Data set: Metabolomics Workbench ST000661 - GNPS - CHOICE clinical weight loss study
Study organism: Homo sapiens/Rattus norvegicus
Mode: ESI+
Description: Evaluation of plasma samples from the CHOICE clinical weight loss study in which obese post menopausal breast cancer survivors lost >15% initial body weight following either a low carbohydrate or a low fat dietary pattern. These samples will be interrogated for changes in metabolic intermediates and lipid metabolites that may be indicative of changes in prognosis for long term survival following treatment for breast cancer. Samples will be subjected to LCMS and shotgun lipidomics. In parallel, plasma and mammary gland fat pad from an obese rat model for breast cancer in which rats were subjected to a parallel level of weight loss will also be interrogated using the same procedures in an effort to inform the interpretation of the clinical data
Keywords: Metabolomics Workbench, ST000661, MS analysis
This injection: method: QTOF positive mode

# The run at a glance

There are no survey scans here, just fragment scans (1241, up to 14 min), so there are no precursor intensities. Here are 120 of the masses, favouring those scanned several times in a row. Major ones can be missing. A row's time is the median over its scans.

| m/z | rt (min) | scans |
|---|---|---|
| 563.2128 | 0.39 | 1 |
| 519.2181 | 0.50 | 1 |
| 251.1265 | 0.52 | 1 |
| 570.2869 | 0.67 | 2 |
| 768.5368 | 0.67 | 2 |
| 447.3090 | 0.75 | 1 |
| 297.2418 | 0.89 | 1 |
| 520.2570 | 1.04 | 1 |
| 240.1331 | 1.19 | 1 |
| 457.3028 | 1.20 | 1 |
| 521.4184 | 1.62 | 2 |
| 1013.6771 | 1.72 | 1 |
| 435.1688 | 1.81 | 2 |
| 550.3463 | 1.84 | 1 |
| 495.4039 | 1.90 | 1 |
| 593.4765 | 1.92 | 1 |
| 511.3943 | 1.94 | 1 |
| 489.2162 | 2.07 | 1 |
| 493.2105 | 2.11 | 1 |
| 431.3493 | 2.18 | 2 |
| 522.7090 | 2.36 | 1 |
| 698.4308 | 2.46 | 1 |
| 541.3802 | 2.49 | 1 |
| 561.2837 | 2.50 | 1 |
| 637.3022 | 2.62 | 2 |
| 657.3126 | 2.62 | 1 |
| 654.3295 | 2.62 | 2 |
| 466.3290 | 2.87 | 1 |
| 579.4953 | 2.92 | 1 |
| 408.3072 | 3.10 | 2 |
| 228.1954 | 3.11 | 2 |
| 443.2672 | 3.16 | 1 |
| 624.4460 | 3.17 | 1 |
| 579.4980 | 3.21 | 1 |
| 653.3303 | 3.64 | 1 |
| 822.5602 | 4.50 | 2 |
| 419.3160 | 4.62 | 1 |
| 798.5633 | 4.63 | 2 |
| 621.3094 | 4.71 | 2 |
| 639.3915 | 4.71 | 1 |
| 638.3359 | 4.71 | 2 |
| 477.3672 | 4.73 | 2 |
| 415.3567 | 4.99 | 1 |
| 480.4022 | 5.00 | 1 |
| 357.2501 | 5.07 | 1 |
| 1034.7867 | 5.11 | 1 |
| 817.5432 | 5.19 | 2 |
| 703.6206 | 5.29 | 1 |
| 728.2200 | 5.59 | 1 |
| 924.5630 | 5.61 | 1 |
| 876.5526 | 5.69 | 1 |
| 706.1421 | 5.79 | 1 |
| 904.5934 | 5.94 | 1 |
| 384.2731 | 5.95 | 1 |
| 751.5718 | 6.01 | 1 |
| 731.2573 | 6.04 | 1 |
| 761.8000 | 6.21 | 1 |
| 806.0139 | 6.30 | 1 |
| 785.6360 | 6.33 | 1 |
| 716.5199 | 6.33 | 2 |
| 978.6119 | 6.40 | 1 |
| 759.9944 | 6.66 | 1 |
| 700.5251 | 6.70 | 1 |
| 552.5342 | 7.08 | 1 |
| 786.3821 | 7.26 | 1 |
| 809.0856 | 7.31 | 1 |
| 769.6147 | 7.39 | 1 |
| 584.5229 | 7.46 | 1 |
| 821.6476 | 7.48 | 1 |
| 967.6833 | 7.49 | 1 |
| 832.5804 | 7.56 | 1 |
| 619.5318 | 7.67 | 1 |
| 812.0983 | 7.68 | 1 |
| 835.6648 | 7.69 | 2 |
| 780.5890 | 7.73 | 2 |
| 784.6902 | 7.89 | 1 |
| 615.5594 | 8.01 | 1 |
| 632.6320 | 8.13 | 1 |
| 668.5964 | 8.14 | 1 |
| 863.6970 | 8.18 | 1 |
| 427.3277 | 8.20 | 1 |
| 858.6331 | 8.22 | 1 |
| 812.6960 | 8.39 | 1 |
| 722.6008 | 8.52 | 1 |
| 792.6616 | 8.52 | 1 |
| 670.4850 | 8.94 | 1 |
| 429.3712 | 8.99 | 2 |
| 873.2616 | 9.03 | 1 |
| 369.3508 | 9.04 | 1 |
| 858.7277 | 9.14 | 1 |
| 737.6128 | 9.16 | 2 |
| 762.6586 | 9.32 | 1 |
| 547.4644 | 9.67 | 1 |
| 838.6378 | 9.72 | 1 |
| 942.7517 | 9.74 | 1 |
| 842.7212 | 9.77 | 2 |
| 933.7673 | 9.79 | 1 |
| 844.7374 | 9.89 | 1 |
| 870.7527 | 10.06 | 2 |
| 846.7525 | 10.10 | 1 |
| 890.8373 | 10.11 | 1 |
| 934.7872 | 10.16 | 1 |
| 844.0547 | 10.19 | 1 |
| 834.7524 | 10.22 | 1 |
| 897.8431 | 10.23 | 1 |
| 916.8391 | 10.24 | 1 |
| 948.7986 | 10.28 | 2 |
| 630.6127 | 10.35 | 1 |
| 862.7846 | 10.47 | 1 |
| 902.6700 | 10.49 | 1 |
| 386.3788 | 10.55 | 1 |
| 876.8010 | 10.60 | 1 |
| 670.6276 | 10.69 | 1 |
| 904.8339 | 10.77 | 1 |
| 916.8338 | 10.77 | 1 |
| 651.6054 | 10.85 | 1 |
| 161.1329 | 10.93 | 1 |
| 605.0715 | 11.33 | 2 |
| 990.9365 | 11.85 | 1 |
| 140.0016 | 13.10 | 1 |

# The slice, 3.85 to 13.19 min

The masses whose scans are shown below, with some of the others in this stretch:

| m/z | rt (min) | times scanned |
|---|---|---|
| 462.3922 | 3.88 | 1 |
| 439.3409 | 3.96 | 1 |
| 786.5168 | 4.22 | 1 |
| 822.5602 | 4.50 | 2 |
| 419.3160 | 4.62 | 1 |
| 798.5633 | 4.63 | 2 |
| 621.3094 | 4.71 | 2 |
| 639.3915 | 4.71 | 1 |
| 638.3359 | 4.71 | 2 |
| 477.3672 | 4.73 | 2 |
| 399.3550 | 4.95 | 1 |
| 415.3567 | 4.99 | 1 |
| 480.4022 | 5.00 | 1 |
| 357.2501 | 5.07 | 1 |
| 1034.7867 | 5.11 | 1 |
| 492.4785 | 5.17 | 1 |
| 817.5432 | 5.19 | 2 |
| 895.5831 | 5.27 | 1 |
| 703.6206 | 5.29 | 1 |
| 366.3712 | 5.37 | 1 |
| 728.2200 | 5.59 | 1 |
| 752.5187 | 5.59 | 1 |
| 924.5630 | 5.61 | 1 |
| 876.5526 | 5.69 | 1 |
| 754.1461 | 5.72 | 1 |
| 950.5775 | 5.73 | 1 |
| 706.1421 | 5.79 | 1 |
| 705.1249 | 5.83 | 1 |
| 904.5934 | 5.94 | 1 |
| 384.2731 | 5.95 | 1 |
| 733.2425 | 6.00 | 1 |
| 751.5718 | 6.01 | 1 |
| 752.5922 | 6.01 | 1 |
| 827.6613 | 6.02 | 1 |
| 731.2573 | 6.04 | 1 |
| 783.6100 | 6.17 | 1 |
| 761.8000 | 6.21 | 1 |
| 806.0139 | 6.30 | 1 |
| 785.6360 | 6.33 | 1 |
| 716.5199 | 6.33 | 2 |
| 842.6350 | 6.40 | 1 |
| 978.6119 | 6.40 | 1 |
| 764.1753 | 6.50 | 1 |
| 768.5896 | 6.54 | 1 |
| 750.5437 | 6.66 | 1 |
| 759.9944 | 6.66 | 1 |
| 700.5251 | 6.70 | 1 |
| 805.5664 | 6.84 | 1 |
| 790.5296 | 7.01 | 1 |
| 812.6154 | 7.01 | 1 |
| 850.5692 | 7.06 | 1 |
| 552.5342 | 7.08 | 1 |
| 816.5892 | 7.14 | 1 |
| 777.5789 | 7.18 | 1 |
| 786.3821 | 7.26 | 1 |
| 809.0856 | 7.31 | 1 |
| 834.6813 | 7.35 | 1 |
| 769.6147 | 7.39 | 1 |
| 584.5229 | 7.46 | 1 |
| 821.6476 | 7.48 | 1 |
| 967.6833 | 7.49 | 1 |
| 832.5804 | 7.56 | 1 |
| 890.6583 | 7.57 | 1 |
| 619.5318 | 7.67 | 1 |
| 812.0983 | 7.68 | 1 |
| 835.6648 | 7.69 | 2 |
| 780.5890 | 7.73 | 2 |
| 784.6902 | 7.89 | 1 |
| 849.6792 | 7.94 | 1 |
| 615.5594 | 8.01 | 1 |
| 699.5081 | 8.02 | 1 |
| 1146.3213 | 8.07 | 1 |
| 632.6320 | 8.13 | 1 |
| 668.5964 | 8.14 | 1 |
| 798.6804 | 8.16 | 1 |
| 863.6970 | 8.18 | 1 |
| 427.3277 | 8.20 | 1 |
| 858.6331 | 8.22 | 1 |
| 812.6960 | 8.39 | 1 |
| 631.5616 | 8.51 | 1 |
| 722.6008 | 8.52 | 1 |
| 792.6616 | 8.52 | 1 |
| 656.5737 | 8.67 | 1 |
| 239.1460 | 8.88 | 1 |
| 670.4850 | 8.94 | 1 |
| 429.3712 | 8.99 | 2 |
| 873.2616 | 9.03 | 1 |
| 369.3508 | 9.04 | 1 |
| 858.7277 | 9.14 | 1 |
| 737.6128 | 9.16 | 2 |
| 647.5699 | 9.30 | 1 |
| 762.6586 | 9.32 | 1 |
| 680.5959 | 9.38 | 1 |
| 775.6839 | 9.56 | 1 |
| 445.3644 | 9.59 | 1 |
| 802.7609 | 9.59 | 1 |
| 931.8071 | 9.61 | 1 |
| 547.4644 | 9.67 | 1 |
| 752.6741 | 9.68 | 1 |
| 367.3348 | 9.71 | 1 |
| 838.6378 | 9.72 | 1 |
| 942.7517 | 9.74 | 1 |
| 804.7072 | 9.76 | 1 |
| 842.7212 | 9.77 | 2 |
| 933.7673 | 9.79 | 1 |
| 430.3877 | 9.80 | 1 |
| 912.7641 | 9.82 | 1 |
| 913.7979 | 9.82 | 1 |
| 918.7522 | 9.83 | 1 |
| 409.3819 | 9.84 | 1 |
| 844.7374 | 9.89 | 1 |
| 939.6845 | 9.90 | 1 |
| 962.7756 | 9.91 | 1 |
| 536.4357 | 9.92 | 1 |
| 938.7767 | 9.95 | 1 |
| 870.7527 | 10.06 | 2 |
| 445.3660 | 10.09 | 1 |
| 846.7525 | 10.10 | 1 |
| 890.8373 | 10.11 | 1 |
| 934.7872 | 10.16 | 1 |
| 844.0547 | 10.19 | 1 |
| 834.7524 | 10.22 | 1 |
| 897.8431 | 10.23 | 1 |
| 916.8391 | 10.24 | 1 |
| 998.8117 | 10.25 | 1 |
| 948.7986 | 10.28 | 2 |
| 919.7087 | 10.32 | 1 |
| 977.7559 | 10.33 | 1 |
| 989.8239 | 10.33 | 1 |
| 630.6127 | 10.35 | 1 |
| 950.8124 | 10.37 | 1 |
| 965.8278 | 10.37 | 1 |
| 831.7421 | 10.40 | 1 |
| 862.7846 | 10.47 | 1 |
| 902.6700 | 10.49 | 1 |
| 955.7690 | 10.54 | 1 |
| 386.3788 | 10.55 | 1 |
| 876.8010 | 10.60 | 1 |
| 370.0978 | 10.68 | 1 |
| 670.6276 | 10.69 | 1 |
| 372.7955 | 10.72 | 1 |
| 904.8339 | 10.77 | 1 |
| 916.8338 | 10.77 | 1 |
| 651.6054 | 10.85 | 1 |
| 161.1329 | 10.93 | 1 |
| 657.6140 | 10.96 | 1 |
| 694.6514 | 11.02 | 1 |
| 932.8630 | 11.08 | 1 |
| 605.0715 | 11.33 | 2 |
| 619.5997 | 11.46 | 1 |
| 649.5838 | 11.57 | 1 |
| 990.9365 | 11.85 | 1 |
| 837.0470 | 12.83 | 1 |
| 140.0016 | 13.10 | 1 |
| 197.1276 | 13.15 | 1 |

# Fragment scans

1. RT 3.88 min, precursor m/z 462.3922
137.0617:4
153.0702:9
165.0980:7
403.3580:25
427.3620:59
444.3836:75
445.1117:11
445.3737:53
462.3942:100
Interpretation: Ion formula C29H52NO3+; adduct and structure open. This scan alone may not settle the call.

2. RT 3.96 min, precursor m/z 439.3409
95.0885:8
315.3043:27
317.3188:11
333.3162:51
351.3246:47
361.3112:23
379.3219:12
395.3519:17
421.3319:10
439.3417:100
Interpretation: Ion formula C26H47O5+; adduct and structure open.
Annotated peaks: 439.3417: C26H47O5+ (precursor) | 421.3319: C26H45O4+ loss of H2O | 395.3519: C25H47O3+ loss of CO2 | 379.3219: C24H43O3+ loss of C2H4O2 | 361.3112: C24H41O2+ loss of C2H6O3 | 351.3246: C23H43O2+ loss of C3H4O3 | 333.3162: C23H41O+ loss of C3H6O4 | 317.3188: C23H41+ loss of C3H6O5 | 315.3043: C23H39+ loss of C3H8O5

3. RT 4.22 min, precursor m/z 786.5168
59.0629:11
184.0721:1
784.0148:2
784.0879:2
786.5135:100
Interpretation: Tentative composition C46H68N5O6+. Another ion of the same compound would help confirm this.

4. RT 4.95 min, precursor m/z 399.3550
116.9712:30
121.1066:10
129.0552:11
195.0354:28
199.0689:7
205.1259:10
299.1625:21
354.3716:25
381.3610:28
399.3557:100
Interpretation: By mass alone: 129.0552 C6H9O3+.

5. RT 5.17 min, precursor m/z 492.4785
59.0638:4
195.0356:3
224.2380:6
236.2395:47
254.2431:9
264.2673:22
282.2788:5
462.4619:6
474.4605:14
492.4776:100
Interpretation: Tentative composition C32H62NO2+. Another ion of the same compound would help confirm this.

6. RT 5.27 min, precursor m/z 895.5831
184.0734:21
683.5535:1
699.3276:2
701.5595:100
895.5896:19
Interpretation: Tentatively the lipid PC 40:8;O3 (C48H80NO11P, [M+NH4]+). This scan alone may not settle the call.
Annotated peaks: 895.5896: C48H84N2O11P+ (precursor) | 184.0734: C5H15NO4P+

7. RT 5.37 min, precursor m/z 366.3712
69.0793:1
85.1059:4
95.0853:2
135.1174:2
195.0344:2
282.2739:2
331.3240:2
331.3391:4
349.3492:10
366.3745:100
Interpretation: Tentative composition C24H48NO+. This scan alone may not settle the call.

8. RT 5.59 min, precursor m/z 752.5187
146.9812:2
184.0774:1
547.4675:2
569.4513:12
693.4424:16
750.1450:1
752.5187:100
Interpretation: Ion formula C40H76NNaO8P+; adduct and structure open.
Annotated peaks: 752.5187: C40H76NNaO8P+ (precursor) | 146.9812: C2H5NaO4P+

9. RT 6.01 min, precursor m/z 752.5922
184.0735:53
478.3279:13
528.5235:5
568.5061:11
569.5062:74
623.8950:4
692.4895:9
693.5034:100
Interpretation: Formula candidates: C42H84NNaO6P+ 0.18.

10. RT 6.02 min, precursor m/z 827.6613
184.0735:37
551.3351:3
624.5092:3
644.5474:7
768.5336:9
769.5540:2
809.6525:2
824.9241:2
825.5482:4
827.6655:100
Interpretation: Tentative composition C47H92N2O7P+.
Annotated peaks: 827.6655: C47H92N2O7P+ (precursor) | 809.6525: C47H90N2O6P+ loss of H2O | 184.0735: C5H15NO4P+

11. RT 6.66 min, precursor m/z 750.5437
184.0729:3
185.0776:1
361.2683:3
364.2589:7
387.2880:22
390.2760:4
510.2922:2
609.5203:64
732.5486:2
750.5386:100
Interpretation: Ion formula C43H77NO7P+; adduct and structure open.

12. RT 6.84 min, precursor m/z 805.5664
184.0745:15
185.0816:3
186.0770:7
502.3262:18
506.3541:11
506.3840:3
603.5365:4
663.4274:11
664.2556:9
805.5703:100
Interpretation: Tentative composition C42H82N2O10P+. This scan alone may not settle the call.
Annotated peaks: 805.5703: C42H82N2O10P+ (precursor) | 663.4274: C34H64O10P+ loss of C8H18N2 | 506.3840: C30H52NO5+ | 186.0770: C8H12NO4+ | 185.0816: C9H13O4+ | 184.0745: C5H15NO4P+

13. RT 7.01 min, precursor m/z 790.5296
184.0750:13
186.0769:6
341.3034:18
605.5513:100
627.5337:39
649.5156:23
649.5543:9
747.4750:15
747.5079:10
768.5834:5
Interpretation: Tentative composition C45H77NO8P+.
Annotated peaks: 649.5543: C44H73O3+ loss of CH4NO5P | 627.5337: C41H71O4+ loss of C4H6NO4P | 605.5513: C39H73O4+ loss of C6H4NO4P | 341.3034: C21H41O3+ | 186.0769: C8H12NO4+ | 184.0750: C12H10NO+

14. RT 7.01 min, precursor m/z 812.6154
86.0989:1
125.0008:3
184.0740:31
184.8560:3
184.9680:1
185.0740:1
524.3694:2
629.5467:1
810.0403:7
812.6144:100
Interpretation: Level 3: PC 38:3 | C46H86NO8P | [M+H]+.
Annotated peaks: 812.6144: C46H87NO8P+ (precursor) | 524.3694: C26H55NO7P+ | 184.0740: C5H15NO4P+ | 125.0008: C2H6O4P+

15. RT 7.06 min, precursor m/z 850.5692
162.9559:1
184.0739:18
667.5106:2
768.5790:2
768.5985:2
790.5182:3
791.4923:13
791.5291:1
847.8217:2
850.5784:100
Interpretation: Appears at about the same time as scan 14, and the two masses fit one molecule, C46H86NO8P, as [M+H]+ there and [M+K]+ here. Tentatively the lipid PC 38:3 (C46H86NO8P, [M+K]+). Another ion of the same compound would help confirm this.
Annotated peaks: 850.5784: C46H86KNO8P+ (precursor) | 790.5182: C43H78KNO7P+ loss of C3H8O | 162.9559: C2H5KO4P+

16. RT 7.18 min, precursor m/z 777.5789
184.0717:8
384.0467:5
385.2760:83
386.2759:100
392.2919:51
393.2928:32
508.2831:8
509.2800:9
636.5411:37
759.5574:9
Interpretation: Tentative composition C46H82O7P+. Another ion of the same compound would help confirm this.
Annotated peaks: 392.2919: C24H40O4+• | 385.2760: C25H37O3+

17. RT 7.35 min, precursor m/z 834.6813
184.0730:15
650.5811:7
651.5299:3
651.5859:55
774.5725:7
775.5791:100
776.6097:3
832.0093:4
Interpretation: Tentative composition C48H93NNaO8+. Another ion of the same compound would help confirm this.

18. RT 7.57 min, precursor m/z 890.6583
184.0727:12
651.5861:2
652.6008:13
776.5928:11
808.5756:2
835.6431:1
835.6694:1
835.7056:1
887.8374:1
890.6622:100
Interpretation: Likely formula C52H92NO8P ([M+H]+, ion C52H93NO8P+). This scan alone may not settle the call.
Annotated peaks: 890.6622: C52H93NO8P+ (precursor) | 835.6431: C49H90NO7P+• | 808.5756: C50H81O6P+• | 776.5928: C46H83NO6P+ loss of C6H10O2 | 651.5861: C41H80O3P+ | 184.0727: C5H15NO4P+

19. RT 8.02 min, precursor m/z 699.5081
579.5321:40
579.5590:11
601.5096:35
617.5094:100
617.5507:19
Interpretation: Reads as inorganic or metal-containing ion. This scan alone may not settle the call.

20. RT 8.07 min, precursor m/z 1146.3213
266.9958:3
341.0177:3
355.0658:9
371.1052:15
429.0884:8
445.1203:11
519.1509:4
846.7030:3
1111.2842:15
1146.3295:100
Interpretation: Reads as siloxane background ion.

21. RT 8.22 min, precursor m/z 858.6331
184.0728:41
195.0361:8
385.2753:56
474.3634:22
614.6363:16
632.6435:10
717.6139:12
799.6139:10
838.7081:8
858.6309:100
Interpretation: Tentative composition C51H89NO7P+. Likely class: Glycerophospholipids.
Annotated peaks: 858.6309: C51H89NO7P+ (precursor) | 385.2753: C25H37O3+ | 184.0728: C5H15NO4P+

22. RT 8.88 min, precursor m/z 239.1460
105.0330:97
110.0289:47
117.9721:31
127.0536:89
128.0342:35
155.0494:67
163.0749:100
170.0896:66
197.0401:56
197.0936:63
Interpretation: No annotation.

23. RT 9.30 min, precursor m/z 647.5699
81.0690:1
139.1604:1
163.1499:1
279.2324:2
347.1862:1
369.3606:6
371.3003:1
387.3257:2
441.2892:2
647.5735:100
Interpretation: Tentative composition C45H75O2+. This scan alone may not settle the call.

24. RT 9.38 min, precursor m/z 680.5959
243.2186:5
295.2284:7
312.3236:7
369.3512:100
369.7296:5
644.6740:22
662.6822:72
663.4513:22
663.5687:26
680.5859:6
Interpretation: Tentative composition C45H78NO3+. Another ion of the same compound would help confirm this.
Annotated peaks: 663.5687: C45H75O3+ loss of NH3 | 369.3512: C27H45+ | 295.2284: C18H31O3+

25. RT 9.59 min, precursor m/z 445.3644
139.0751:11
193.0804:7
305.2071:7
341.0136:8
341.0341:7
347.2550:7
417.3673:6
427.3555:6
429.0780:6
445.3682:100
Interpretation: Ion formula C29H49O3+; adduct and structure open. This scan alone may not settle the call.

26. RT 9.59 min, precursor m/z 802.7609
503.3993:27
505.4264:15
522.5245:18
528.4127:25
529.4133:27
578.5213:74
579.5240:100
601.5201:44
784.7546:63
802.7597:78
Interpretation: Tentative composition C52H100NO4+. This scan alone may not settle the call.

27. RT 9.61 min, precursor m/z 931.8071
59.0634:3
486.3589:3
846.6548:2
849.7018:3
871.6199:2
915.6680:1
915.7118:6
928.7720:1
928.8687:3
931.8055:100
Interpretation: Ion formula C57H107N2O7+; adduct and structure open. Another ion of the same compound would help confirm this.

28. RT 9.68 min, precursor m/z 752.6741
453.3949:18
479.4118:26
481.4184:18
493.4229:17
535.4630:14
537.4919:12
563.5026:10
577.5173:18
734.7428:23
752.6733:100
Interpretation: Ion formula C46H90NO6+; adduct and structure open. This scan alone may not settle the call.
Annotated peaks: 752.6733: C46H90NO6+ (precursor) | 577.5173: C37H69O4+ loss of C9H21NO2 | 563.5026: C36H67O4+ loss of C10H23NO2 | 535.4630: C33H61NO4+• | 493.4229: C31H57O4+ | 479.4118: C30H55O4+ | 453.3949: C28H53O4+

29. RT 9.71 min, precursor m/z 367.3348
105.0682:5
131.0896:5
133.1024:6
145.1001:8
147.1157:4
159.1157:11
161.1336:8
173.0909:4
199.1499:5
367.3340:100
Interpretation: Tentative composition C27H43+.

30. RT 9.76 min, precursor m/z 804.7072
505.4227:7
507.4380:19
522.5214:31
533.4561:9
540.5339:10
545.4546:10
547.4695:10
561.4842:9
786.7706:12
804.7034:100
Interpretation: Ion formula C50H94NO6+; adduct and structure open.

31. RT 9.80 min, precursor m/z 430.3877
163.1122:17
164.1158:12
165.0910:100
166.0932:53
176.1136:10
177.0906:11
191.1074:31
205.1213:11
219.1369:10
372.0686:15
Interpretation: By mass alone: 163.1122 C11H15O+.

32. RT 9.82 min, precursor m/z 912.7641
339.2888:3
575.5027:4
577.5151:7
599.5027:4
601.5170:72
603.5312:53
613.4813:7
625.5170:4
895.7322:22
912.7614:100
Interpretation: Tentative composition C57H102NO7+.

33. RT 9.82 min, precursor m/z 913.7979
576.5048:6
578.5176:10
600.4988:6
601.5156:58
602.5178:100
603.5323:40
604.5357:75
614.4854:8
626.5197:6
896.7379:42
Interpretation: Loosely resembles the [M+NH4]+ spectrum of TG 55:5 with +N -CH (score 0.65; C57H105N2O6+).

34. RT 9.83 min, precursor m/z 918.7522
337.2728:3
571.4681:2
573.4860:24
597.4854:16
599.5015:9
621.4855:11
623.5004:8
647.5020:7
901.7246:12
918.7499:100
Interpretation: triacylglycerol; TG 56:9; C59H96O6; [M+NH4]+.
Annotated peaks: 918.7499: C59H100NO6+ (precursor) | 901.7246: C59H97O6+ loss of NH3 | 647.5020: C43H67O4+ | 623.5004: C41H67O4+ | 621.4855: C41H65O4+ | 599.5015: C39H67O4+ | 597.4854: C39H65O4+ | 573.4860: C37H65O4+ | 337.2728: C21H37O3+

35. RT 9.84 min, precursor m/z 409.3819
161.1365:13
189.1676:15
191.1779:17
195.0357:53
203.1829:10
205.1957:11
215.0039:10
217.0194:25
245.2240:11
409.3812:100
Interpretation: Tentative composition C30H49+. This spectrum alone may not be enough to confirm it.

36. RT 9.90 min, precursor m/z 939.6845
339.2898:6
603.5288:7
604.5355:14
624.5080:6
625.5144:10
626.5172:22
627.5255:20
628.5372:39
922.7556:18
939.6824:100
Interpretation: Comes out with scan 34, and the two masses fit one molecule, C59H96O6, as [M+NH4]+ there and [M+K]+ here. The ion is then C59H96KO6+.
Annotated peaks: 939.6824: C59H96KO6+ (precursor) | 628.5372: C43H73K+• | 627.5255: C43H72K+ | 626.5172: C43H71K+• | 604.5355: C41H73K+• | 603.5288: C41H72K+ | 339.2898: C21H39O3+

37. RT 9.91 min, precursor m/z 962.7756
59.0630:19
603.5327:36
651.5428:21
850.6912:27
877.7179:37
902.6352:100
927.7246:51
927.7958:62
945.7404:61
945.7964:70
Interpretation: Tentative composition C61H104NO7+. Another ion of the same compound would help confirm this.

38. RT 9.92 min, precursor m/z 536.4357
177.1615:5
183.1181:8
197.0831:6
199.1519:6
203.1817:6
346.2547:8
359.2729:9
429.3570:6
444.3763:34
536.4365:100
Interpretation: Not annotated.

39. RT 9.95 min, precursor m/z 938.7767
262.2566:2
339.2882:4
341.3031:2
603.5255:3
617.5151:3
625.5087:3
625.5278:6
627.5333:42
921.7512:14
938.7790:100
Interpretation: Tentative composition C59H104NO7+.
Annotated peaks: 938.7790: C59H104NO7+ (precursor) | 921.7512: C59H101O7+ loss of NH3 | 627.5333: C41H71O4+ | 617.5151: C39H69O5+ | 339.2882: C21H39O3+

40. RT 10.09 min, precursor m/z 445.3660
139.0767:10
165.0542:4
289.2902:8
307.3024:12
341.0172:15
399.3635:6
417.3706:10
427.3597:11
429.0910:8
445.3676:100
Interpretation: Ion formula C29H49O3+; adduct and structure open. This scan alone may not settle the call.

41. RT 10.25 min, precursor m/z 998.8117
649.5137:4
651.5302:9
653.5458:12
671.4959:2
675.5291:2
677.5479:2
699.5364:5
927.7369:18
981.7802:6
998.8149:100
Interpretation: Tentative composition C65H108NO6+.

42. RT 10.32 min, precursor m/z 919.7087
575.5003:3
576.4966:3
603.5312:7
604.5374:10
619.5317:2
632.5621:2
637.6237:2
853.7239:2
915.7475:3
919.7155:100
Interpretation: Tentative composition C57H100KO6+. Another ion of the same compound would help confirm this.

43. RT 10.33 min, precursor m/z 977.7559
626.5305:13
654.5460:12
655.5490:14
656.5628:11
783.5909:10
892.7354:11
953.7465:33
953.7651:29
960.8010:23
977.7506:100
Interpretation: Tentative composition C63H102NaO6+. Another ion of the same compound would help confirm this.

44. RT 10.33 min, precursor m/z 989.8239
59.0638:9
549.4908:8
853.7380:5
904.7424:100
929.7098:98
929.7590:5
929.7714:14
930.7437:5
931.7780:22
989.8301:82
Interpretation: Tentative composition C63H109N2O6+. Another ion of the same compound would help confirm this.
Annotated peaks: 989.8301: C63H109N2O6+ (precursor) | 931.7780: C61H103O6+ loss of C2H6N2 | 929.7714: C60H101N2O5+ loss of C3H8O | 929.7590: C61H101O6+ loss of C2H8N2 | 904.7424: C58H98NO6+ loss of C5H11N | 853.7380: C54H97N2O5+ loss of C9H12O

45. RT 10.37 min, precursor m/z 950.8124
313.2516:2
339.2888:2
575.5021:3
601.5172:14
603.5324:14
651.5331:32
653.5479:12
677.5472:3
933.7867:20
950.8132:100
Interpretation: [M+NH4]+ of TG 58:7, C61H104O6 (rule-based lipid annotation).
Annotated peaks: 950.8132: C61H108NO6+ (precursor) | 933.7867: C61H105O6+ loss of NH3 | 677.5472: C45H73O4+ | 653.5479: C43H73O4+ | 651.5331: C43H71O4+ | 603.5324: C39H71O4+ | 601.5172: C39H69O4+ | 575.5021: C37H67O4+ | 339.2888: C21H39O3+ | 313.2516: C22H33O+

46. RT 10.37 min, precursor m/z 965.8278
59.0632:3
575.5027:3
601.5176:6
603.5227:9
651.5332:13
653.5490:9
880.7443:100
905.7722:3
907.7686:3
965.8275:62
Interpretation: Tentative composition C61H109N2O6+. Another ion of the same compound would help confirm this.
Annotated peaks: 965.8275: C61H109N2O6+ (precursor) | 880.7443: C56H98NO6+ loss of C5H11N

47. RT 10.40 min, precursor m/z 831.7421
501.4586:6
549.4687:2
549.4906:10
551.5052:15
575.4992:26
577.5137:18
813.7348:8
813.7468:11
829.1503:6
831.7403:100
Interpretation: Tentative composition C53H99O6+. Another ion of the same compound would help confirm this.

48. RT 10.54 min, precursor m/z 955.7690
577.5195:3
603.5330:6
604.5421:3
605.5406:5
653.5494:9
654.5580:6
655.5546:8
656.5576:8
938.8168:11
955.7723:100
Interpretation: Ion formula C61H104NaO6+; adduct and structure open. Another ion of the same compound would help confirm this.

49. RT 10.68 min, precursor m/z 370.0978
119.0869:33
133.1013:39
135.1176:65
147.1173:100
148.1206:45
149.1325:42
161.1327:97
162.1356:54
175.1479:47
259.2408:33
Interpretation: By mass alone: 161.1327 C12H17+, 149.1325 C11H17+, 147.1173 C11H15+, 135.1176 C10H15+, 133.1013 C10H13+.

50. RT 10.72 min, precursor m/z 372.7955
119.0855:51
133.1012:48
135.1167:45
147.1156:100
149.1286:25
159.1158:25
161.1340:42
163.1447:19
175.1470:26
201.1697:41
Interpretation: By mass alone: 149.1286 C6H17N2O2+, 135.1167 C10H15+, 133.1012 C10H13+, 119.0855 C9H11+.

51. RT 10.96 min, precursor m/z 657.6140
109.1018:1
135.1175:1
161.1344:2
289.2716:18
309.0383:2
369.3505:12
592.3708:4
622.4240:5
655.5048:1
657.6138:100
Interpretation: By mass alone: 135.1175 C10H15+, 109.1018 C8H13+.

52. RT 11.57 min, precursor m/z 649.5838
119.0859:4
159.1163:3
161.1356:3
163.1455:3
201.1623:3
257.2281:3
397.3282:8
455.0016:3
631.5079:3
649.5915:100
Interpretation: By mass alone: 159.1163 C12H15+, 119.0859 C9H11+.

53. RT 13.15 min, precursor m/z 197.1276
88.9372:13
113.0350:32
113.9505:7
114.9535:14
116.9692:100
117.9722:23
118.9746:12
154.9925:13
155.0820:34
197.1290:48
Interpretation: Tentative composition C10H17N2O2+. Another ion of the same compound would help confirm this.

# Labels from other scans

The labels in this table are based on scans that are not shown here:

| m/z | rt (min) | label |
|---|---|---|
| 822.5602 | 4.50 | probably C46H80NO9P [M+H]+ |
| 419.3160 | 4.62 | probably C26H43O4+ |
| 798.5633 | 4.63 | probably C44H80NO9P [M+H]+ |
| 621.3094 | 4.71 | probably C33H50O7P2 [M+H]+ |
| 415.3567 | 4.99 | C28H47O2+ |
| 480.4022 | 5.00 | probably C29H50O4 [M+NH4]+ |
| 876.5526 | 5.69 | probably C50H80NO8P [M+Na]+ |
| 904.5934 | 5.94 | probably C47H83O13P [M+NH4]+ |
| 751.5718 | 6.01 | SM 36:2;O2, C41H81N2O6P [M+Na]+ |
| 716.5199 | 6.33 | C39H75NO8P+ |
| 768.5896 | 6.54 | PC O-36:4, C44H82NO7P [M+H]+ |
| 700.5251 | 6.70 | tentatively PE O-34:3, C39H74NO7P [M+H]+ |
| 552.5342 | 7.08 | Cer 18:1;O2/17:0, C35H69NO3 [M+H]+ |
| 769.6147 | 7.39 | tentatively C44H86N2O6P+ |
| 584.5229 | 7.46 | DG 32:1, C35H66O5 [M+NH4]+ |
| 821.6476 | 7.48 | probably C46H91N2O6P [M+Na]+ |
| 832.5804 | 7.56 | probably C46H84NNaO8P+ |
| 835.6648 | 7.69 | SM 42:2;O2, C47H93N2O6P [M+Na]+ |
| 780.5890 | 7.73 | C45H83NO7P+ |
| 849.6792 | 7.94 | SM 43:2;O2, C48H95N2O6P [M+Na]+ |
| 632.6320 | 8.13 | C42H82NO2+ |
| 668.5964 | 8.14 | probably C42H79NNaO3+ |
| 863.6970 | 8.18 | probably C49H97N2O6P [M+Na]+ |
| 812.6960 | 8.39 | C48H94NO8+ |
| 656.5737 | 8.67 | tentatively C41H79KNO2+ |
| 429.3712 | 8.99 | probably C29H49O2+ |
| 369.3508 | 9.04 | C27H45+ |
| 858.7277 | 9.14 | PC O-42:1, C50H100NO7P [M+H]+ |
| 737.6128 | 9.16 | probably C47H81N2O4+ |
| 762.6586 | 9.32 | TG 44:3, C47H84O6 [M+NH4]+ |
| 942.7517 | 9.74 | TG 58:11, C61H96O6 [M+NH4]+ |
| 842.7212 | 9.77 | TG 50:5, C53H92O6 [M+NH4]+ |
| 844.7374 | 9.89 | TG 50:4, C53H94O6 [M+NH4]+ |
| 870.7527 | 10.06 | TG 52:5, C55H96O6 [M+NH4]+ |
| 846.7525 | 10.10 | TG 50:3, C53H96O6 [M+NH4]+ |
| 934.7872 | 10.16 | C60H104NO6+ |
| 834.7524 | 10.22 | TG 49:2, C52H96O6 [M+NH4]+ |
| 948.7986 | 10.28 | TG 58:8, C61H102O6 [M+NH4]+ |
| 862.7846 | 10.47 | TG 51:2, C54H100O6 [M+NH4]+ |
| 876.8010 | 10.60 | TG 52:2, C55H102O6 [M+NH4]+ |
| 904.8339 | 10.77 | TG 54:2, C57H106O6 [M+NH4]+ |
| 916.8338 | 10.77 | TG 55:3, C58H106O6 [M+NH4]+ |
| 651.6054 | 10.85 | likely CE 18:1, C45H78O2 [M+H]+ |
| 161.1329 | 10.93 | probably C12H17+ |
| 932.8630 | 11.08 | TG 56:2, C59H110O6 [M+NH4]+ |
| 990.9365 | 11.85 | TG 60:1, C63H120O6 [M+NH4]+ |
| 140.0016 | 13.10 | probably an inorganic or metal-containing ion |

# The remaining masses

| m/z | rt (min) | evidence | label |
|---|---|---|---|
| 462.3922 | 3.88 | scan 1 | probably C29H52NO3+ |
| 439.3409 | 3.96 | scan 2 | C26H47O5+ |
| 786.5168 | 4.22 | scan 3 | tentatively C46H68N5O6+ |
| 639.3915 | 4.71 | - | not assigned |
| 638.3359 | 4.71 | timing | probably [M+NH4]+ of the molecule that gives 621.3094 (C33H50O7P2) |
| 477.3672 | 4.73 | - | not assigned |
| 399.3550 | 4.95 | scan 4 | not assigned |
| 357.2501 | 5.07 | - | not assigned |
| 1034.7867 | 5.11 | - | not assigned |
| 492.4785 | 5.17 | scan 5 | tentatively C32H62NO2+ |
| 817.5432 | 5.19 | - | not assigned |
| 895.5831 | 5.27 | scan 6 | tentatively PC 40:8;O3, C48H80NO11P [M+NH4]+ |
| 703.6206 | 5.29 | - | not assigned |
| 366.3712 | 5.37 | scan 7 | tentatively C24H48NO+ |
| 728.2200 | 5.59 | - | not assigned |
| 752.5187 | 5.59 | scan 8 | C40H76NNaO8P+ |
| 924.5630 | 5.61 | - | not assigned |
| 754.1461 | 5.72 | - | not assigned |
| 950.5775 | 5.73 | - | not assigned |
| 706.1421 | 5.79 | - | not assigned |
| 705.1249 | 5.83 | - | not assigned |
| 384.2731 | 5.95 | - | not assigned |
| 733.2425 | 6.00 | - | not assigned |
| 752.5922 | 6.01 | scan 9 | not assigned |
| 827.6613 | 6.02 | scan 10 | tentatively C47H92N2O7P+ |
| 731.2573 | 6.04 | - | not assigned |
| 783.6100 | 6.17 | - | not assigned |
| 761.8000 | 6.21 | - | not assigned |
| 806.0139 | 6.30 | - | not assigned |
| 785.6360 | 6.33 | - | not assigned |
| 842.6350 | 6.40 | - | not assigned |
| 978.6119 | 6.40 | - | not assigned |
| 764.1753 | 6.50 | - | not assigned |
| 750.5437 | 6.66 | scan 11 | probably C43H77NO7P+ |
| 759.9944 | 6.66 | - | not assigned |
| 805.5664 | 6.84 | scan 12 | tentatively C42H82N2O10P+ |
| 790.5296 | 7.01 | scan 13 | tentatively C45H77NO8P+ |
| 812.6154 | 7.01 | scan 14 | PC 38:3, C46H86NO8P [M+H]+ |
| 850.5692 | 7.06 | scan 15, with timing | probably [M+K]+ of the molecule that gives 812.6154 (PC 38:3) |
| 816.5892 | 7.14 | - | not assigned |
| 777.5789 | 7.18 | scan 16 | tentatively C46H82O7P+ |
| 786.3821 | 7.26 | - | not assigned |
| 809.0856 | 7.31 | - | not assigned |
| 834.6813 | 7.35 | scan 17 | tentatively C48H93NNaO8+ |
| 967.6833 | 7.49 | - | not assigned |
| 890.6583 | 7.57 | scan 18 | probably C52H92NO8P [M+H]+ |
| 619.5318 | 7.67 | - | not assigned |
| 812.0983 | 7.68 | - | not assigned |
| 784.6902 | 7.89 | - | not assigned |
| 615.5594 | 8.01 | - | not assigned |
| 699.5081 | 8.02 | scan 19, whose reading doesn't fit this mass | not assigned |
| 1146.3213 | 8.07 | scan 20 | probably a siloxane background ion |
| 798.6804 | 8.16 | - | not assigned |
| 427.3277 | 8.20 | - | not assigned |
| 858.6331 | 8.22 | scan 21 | tentatively C51H89NO7P+ |
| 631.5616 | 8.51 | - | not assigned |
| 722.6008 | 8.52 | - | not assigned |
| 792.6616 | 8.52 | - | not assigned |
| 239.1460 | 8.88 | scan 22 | not assigned |
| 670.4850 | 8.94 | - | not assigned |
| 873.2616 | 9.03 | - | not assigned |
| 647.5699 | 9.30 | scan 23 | tentatively C45H75O2+ |
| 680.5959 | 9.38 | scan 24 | tentatively C45H78NO3+ |
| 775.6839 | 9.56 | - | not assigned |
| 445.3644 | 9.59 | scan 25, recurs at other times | probably C29H49O3+ (perhaps background, or a peak's tail) |
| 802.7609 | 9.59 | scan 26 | tentatively C52H100NO4+ |
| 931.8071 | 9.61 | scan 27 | probably C57H107N2O7+ |
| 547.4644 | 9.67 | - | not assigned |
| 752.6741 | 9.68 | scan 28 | probably C46H90NO6+ |
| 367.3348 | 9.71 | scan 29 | tentatively C27H43+ |
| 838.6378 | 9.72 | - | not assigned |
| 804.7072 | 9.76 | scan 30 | probably C50H94NO6+ |
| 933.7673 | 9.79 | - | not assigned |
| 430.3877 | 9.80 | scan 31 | not assigned |
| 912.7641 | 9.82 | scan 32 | tentatively C57H102NO7+ |
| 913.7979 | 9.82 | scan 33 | not assigned |
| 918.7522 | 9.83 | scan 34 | TG 56:9, C59H96O6 [M+NH4]+ |
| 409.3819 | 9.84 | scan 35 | tentatively C30H49+ |
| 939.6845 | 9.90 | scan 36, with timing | probably [M+K]+ of the molecule that gives 918.7522 (TG 56:9) |
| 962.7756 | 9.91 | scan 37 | tentatively C61H104NO7+ |
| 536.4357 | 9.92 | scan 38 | not assigned |
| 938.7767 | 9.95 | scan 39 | tentatively C59H104NO7+ |
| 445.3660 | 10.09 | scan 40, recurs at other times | probably C29H49O3+ (perhaps background, or a peak's tail) |
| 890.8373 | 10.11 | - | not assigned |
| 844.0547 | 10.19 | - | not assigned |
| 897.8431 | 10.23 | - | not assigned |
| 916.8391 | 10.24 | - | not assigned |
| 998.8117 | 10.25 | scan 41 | tentatively C65H108NO6+ |
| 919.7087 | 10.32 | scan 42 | tentatively C57H100KO6+ |
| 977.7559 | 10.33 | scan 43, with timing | tentatively C63H102NaO6+, though it may just be [M+2Na-H]+ of the molecule that gives 950.8124 (TG 58:7) |
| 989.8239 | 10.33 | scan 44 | tentatively C63H109N2O6+ |
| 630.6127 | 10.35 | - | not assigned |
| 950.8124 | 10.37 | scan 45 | TG 58:7, C61H104O6 [M+NH4]+ |
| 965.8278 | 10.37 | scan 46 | tentatively C61H109N2O6+ |
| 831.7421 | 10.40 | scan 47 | tentatively C53H99O6+ |
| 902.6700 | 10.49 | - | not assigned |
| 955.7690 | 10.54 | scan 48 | probably C61H104NaO6+ |
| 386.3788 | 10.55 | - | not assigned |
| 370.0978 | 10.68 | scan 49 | not assigned |
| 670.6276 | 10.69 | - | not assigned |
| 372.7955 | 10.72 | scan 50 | not assigned |
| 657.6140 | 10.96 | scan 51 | not assigned |
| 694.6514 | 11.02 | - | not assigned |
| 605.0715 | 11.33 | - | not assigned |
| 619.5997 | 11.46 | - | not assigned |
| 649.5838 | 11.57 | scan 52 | not assigned |
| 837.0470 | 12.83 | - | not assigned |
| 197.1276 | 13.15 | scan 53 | tentatively C10H17N2O2+ |

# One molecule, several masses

- At 4.71 min, 2 masses probably come from one molecule, C33H50O7P2: 621.3094 [M+H]+ and 638.3359 [M+NH4]+.
- At 7.01 min, 2 masses probably come from one molecule, PC 38:3 (C46H86NO8P): 812.6154 [M+H]+ and 850.5692 [M+K]+.
- At 9.83 min, 2 masses probably come from one molecule, TG 56:9 (C59H96O6): 918.7522 [M+NH4]+ and 939.6845 [M+K]+.